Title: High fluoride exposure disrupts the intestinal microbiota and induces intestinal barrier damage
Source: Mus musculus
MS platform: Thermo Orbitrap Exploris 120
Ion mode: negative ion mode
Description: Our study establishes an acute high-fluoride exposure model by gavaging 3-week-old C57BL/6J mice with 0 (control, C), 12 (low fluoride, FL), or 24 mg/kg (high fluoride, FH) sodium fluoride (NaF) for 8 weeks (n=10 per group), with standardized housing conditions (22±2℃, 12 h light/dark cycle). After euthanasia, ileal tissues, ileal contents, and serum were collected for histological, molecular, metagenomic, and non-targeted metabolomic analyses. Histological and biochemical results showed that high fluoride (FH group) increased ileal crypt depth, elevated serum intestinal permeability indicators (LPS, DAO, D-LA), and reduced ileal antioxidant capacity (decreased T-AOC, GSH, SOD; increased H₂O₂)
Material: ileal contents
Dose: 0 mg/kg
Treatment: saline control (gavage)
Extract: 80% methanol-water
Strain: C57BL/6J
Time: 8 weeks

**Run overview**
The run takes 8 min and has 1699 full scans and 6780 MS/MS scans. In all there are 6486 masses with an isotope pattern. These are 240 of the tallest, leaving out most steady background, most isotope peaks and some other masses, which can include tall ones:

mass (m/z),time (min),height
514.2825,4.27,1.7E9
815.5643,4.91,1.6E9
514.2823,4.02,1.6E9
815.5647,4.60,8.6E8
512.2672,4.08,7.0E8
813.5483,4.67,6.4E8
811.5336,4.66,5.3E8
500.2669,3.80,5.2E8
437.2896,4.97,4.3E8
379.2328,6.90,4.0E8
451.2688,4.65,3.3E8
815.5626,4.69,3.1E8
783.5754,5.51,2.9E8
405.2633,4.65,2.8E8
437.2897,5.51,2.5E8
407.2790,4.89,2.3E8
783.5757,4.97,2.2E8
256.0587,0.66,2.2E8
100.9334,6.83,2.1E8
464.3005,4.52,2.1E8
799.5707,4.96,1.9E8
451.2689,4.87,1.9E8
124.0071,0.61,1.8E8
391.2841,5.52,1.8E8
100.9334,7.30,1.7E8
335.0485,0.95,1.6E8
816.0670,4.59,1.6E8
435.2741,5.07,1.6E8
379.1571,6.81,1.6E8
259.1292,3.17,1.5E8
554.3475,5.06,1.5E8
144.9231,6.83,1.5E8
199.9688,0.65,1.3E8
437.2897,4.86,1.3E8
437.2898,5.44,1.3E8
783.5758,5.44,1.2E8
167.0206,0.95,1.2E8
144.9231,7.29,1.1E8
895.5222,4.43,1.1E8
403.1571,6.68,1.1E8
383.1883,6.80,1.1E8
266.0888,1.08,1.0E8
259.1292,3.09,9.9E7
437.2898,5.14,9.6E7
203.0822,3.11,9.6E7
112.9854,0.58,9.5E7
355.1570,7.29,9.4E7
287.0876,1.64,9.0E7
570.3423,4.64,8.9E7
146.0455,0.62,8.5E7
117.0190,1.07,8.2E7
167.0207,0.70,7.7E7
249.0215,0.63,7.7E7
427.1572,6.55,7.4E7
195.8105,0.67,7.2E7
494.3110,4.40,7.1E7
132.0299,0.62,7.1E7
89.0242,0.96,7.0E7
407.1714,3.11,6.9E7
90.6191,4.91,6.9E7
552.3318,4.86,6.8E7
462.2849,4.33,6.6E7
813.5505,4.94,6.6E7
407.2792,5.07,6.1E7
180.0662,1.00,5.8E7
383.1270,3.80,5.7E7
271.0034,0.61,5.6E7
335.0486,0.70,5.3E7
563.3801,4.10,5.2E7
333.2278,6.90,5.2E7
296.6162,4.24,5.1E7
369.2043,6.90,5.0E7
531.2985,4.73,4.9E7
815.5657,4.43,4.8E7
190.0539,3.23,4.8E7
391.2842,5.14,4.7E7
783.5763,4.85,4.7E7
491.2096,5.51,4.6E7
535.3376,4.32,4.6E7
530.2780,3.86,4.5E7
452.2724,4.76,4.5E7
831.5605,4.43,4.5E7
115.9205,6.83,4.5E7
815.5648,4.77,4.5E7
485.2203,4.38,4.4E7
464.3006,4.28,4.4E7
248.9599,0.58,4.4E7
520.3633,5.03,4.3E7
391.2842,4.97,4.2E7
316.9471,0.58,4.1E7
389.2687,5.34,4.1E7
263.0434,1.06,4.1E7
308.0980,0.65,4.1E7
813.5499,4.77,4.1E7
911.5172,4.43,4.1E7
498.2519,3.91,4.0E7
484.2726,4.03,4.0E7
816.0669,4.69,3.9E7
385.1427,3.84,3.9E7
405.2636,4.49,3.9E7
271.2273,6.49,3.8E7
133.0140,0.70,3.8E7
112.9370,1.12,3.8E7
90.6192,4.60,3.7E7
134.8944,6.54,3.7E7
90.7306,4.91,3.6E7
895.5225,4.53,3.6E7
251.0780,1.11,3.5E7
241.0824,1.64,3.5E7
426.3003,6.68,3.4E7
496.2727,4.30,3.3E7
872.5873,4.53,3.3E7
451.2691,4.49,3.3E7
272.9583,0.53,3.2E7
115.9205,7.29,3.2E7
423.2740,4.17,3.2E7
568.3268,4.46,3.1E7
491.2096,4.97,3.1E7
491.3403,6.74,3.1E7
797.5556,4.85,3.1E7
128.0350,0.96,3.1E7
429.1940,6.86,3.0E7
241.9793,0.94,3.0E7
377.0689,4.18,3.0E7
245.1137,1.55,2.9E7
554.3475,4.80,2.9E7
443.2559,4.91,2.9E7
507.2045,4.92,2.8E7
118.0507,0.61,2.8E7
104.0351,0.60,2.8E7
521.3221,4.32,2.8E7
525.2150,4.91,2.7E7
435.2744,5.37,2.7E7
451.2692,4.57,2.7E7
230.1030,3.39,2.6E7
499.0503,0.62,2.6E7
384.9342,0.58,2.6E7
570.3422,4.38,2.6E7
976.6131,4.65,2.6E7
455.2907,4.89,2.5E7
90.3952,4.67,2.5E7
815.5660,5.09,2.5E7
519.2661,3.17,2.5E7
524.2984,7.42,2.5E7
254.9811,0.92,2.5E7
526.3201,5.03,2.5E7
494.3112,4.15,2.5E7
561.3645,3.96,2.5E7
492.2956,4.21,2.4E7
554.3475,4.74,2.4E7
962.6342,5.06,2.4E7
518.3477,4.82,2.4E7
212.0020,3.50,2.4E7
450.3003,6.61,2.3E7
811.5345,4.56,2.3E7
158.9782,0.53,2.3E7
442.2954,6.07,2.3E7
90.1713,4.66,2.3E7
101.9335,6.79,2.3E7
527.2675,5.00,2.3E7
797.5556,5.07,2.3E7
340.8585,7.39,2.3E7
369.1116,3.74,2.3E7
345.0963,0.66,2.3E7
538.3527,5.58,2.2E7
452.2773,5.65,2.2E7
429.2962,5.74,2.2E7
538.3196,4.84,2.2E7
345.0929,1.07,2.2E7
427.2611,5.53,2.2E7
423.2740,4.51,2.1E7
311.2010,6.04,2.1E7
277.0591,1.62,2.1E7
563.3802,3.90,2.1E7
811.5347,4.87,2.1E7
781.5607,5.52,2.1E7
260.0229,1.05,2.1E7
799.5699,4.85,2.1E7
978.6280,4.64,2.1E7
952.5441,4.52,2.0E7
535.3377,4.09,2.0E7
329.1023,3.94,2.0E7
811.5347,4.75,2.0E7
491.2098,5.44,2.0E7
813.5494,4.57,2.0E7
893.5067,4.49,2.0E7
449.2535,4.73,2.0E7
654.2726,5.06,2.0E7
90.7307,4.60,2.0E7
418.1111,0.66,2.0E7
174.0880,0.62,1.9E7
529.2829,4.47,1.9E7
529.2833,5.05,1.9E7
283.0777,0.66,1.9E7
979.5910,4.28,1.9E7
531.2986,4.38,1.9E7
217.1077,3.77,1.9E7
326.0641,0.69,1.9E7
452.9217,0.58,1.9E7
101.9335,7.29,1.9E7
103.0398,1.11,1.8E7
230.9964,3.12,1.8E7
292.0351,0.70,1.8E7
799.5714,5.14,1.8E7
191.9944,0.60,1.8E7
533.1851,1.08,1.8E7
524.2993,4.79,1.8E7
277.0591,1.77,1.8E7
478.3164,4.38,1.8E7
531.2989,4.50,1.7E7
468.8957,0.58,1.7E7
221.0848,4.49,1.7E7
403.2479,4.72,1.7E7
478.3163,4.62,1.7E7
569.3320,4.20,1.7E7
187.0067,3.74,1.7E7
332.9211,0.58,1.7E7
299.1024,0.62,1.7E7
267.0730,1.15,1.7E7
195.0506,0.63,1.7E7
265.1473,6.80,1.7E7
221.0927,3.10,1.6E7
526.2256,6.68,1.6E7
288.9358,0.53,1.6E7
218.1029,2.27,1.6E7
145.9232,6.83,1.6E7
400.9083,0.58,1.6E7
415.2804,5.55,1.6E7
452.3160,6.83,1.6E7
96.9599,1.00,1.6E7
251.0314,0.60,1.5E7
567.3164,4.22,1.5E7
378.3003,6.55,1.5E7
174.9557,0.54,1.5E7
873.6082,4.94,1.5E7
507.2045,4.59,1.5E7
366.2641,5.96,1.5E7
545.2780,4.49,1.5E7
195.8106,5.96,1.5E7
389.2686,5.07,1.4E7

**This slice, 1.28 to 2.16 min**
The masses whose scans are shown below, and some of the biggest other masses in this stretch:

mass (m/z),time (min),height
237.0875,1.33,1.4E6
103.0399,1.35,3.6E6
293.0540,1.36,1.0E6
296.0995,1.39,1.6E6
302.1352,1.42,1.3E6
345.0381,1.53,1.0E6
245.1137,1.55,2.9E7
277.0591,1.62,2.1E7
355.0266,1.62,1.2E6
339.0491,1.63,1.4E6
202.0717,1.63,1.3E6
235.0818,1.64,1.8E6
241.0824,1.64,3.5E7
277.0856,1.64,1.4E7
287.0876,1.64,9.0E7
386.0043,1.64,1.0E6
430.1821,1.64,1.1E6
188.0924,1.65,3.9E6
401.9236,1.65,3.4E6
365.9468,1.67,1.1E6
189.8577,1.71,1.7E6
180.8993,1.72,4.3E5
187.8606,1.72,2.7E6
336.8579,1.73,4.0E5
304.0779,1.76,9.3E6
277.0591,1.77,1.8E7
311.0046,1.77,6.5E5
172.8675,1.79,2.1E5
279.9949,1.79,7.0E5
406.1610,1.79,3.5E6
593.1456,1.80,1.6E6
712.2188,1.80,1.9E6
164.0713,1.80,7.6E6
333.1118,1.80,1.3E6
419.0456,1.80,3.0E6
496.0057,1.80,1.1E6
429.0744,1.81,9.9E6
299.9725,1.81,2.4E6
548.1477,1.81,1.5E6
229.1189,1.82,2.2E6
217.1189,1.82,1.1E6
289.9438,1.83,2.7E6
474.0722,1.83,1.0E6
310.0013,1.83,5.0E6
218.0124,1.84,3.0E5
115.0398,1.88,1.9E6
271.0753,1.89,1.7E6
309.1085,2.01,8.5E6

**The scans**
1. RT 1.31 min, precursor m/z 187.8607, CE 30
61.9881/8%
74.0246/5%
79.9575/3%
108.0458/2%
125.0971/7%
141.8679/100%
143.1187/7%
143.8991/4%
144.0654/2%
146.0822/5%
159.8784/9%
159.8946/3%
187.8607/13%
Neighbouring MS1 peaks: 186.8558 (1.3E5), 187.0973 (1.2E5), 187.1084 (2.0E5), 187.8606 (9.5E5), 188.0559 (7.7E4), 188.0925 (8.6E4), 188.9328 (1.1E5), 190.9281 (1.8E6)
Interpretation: Likely inorganic or metal-containing ion.

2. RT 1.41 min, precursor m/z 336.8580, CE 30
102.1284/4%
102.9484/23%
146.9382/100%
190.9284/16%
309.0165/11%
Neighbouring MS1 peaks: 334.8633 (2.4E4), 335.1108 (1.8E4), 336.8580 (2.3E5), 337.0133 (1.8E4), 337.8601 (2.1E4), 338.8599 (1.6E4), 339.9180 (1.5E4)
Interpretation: Likely inorganic or metal-containing ion.

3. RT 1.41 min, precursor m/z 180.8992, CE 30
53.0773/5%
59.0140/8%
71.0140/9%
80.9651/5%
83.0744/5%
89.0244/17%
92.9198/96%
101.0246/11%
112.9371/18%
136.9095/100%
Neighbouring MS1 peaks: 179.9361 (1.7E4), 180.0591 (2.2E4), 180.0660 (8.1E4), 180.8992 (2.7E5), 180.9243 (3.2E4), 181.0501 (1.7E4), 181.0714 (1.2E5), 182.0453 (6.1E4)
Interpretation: Likely inorganic or metal-containing ion.

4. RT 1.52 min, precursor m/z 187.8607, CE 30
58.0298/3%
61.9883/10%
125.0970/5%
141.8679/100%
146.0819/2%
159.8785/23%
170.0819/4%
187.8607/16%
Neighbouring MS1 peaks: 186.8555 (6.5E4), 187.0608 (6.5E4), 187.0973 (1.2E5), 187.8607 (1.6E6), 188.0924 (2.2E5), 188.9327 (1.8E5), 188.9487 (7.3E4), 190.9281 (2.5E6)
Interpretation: Likely inorganic or metal-containing ion.

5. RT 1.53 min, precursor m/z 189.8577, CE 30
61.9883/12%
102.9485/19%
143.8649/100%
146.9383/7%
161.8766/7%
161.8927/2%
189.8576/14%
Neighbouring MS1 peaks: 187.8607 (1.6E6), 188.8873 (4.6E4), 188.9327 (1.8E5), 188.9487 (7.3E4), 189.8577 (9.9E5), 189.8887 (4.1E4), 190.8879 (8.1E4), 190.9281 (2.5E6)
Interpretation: Likely inorganic or metal-containing ion. This scan alone may not settle the call.

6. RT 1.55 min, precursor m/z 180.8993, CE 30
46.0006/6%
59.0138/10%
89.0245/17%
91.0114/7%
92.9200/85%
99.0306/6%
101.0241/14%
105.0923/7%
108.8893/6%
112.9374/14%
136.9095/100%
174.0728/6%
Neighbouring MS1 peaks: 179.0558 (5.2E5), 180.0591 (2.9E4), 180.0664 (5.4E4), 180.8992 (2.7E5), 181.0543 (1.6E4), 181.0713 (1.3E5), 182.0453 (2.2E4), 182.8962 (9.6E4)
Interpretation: Likely inorganic or metal-containing ion.

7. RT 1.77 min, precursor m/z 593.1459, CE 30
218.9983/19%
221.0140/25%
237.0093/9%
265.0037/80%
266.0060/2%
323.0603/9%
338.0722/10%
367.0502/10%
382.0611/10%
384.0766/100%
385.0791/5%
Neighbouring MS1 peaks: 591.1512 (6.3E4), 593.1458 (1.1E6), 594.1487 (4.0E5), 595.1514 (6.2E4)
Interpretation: Ranked ion formulas (unconfirmed): C22H29N2O17-, score 0.70. If C22H29N2O17-: fragments: 384.0766 C12H18NO13-, 382.0611 C12H16NO13-, 367.0502 C12H15O13-, 338.0722 C11H16NO11-, 323.0603 C11H15O11-.

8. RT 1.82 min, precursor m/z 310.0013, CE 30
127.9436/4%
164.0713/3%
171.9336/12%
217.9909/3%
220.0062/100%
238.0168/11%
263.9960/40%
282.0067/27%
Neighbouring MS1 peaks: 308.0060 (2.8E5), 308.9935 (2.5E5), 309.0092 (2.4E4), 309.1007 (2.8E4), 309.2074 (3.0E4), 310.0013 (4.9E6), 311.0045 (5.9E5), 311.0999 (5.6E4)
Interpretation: Mass differences fit CO to 282.0067, CH2O2 to 263.9960.

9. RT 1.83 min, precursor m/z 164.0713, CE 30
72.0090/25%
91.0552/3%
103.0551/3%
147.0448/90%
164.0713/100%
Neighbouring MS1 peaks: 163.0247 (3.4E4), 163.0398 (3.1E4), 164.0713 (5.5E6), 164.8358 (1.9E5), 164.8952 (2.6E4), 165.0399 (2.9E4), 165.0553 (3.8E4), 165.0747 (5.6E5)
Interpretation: Phenylalanine, NC(Cc1ccccc1)C(=O)O or a close isomer (C9H11NO2, [M-H]-). Class: Carboxylic acids and derivatives.
Annotated peaks:
  m/z 164.0713 precursor
  m/z 147.0448 C9H7O2- loss of NH3
  m/z 72.0090 C2H2NO2- loss of C7H8
Ranked candidates for C9H11NO2 [M-H]-:
  48% Phenylalanine, NC(Cc1ccccc1)C(=O)O
  52% something else

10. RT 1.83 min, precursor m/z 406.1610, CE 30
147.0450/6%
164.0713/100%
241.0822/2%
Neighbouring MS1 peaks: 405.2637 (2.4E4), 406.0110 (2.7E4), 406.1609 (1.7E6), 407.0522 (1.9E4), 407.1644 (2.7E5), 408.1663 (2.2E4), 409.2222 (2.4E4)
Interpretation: Tentative composition C19H24N3O7-. This scan alone may not settle the call.
Annotated peaks:
  m/z 164.0713 C9H10NO2-
  m/z 147.0450 C9H7O2-

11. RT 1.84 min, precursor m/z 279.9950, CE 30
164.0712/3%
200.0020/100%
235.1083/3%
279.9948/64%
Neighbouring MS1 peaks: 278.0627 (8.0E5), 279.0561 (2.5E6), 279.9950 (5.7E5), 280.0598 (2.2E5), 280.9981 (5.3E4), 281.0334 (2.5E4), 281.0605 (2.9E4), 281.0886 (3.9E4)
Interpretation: Tentative composition C8H10NO6S2-.
Annotated peaks:
  m/z 279.9948 precursor
  m/z 200.0020 C7H6NO4S- loss of CH4O2S

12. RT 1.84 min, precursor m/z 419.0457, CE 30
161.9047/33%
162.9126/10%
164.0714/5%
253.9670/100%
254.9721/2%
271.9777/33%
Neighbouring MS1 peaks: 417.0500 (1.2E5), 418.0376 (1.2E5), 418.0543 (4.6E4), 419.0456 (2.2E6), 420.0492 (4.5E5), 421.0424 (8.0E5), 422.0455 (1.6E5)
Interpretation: Likely inorganic or metal-containing ion.

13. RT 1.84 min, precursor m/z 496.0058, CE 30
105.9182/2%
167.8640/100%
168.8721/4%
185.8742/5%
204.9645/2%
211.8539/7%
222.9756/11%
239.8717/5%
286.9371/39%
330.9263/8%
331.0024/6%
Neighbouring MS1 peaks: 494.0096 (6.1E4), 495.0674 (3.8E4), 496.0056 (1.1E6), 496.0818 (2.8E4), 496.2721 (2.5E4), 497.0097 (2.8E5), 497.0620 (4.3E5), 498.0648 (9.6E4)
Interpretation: Likely inorganic or metal-containing ion.

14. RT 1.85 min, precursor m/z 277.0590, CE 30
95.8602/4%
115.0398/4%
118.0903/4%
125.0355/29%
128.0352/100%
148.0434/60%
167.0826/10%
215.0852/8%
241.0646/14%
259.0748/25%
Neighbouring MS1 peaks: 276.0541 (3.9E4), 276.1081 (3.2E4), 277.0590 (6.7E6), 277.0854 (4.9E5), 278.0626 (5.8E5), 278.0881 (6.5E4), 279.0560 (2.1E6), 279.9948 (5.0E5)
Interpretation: [M+Cl]- of C10H14N2O5, probably Thymidine, Cc1cn(C2CC(O)C(CO)O2)c(=O)[nH]c1=O.
Annotated peaks:
  m/z 167.0826 C8H11N2O2-
  m/z 128.0352 C5H6NO3-
  m/z 125.0355 C5H5N2O2-
  m/z 115.0398 C5H7O3-
Ranked candidates for C10H14N2O5 [M+Cl]-:
  87% Thymidine, Cc1cn(C2CC(O)C(CO)O2)c(=O)[nH]c1=O
  13% something else

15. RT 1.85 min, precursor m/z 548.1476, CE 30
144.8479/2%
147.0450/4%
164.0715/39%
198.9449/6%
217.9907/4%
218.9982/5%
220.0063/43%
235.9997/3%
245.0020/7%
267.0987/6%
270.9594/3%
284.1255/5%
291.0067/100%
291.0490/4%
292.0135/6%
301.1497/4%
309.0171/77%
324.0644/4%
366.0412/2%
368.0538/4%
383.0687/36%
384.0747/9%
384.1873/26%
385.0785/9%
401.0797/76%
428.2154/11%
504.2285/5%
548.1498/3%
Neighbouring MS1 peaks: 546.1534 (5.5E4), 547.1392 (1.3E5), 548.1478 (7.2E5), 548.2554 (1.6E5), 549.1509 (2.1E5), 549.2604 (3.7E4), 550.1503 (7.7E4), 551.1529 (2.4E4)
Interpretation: Unknown.

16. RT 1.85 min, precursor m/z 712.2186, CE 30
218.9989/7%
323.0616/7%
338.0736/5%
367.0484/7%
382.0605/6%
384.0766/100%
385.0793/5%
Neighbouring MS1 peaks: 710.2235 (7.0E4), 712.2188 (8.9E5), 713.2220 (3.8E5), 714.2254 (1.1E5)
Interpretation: Ranked ion formulas (unconfirmed): C30H38N3O17-, score 0.67. Top candidate: [M-H]- of C30H39N3O17.

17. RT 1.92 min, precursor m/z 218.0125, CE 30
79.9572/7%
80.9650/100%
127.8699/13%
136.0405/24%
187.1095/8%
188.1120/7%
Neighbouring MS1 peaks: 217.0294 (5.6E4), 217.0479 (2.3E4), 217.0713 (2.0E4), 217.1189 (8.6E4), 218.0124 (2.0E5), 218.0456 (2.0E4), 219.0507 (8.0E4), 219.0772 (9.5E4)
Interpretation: Ion formula C7H8NO5S-; adduct and structure open.
Annotated peaks:
  m/z 136.0405 C7H6NO2- loss of H2O3S
  m/z 80.9650 HO3S-

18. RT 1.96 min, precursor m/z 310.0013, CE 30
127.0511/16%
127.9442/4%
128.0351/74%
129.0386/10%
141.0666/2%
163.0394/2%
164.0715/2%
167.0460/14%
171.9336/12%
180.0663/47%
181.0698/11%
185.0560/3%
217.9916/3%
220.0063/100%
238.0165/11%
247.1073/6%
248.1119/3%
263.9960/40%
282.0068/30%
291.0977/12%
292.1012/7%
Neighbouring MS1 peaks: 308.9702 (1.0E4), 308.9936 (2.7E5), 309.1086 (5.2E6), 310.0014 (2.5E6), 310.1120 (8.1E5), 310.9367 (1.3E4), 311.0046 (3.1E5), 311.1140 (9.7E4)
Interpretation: Mass differences fit CO to 282.0068, CH2O2 to 263.9960.

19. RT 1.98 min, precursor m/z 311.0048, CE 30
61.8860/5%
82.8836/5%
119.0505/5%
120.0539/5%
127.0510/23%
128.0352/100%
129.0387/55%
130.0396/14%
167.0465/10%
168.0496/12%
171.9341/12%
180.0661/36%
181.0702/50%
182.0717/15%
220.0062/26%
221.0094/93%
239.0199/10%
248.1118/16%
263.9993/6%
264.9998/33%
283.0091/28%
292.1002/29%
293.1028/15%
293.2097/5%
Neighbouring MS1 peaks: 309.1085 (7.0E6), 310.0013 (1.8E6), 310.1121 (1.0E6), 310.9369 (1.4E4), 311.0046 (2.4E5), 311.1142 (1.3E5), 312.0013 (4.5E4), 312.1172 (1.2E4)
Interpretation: Mass differences fit CO to 283.0091, CH2O2 to 264.9998.

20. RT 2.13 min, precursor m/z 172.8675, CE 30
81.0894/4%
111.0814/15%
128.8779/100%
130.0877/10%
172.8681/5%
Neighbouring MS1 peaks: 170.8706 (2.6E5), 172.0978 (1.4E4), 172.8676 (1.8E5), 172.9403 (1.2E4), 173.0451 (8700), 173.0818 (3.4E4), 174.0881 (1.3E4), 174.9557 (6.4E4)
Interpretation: Likely inorganic or metal-containing ion.

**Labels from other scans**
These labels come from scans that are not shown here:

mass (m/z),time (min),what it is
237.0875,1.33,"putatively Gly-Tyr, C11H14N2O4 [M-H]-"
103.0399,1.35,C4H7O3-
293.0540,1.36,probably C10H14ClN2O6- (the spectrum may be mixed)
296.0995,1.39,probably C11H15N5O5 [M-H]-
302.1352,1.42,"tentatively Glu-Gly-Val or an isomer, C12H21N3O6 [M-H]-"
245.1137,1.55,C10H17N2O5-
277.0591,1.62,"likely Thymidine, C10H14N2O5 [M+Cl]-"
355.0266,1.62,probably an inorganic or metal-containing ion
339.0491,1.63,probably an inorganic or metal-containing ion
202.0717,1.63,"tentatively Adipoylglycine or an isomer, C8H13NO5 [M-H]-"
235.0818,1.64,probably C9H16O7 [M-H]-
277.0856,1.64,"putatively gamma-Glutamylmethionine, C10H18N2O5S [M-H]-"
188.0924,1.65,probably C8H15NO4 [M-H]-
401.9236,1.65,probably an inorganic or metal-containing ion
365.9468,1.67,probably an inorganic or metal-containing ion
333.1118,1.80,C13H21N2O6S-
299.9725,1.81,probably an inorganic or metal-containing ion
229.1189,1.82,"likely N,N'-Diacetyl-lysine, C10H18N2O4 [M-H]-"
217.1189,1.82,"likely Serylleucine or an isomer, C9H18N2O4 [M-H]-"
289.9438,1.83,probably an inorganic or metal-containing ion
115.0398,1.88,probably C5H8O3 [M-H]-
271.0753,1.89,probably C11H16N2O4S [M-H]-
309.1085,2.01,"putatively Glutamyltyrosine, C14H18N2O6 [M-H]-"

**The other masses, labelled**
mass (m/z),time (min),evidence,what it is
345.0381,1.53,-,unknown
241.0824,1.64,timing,probably [M-H]- of the molecule that gives 277.0591 (likely Thymidine)
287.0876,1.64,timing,probably [M+HCOO]- of the molecule that gives 277.0591 (likely Thymidine)
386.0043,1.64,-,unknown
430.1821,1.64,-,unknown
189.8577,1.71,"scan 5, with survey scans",probably an isotope peak of 187.8606
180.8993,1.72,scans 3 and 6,probably an inorganic or metal-containing ion
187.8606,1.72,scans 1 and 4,probably an inorganic or metal-containing ion
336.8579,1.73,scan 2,probably an inorganic or metal-containing ion
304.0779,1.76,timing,probably [M+NO3]- of the molecule that gives 277.0591 (likely Thymidine)
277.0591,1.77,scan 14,"likely Thymidine, C10H14N2O5 [M+Cl]-"
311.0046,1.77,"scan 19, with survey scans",probably an isotope peak of 310.0013
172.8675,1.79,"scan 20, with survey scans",probably an isotope peak of 170.8705
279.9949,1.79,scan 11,tentatively C8H10NO6S2-
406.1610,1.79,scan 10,tentatively C19H24N3O7-
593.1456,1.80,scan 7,unknown
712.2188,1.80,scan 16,unknown
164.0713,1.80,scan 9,"Phenylalanine or an isomer, C9H11NO2 [M-H]-"
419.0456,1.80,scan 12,probably an inorganic or metal-containing ion
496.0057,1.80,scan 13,probably an inorganic or metal-containing ion
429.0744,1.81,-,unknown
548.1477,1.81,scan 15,unknown
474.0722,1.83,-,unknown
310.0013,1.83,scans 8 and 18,unknown
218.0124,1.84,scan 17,C7H8NO5S-

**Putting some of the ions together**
- At 1.62 min, 3 masses probably come from one molecule, likely Thymidine (C10H14N2O5): 277.0591 [M+Cl]-, 241.0824 [M-H]- and 287.0876 [M+HCOO]-.
- At 1.77 min, 2 masses probably come from one molecule, likely Thymidine (C10H14N2O5): 277.0591 [M+Cl]- and 304.0779 [M+NO3]-.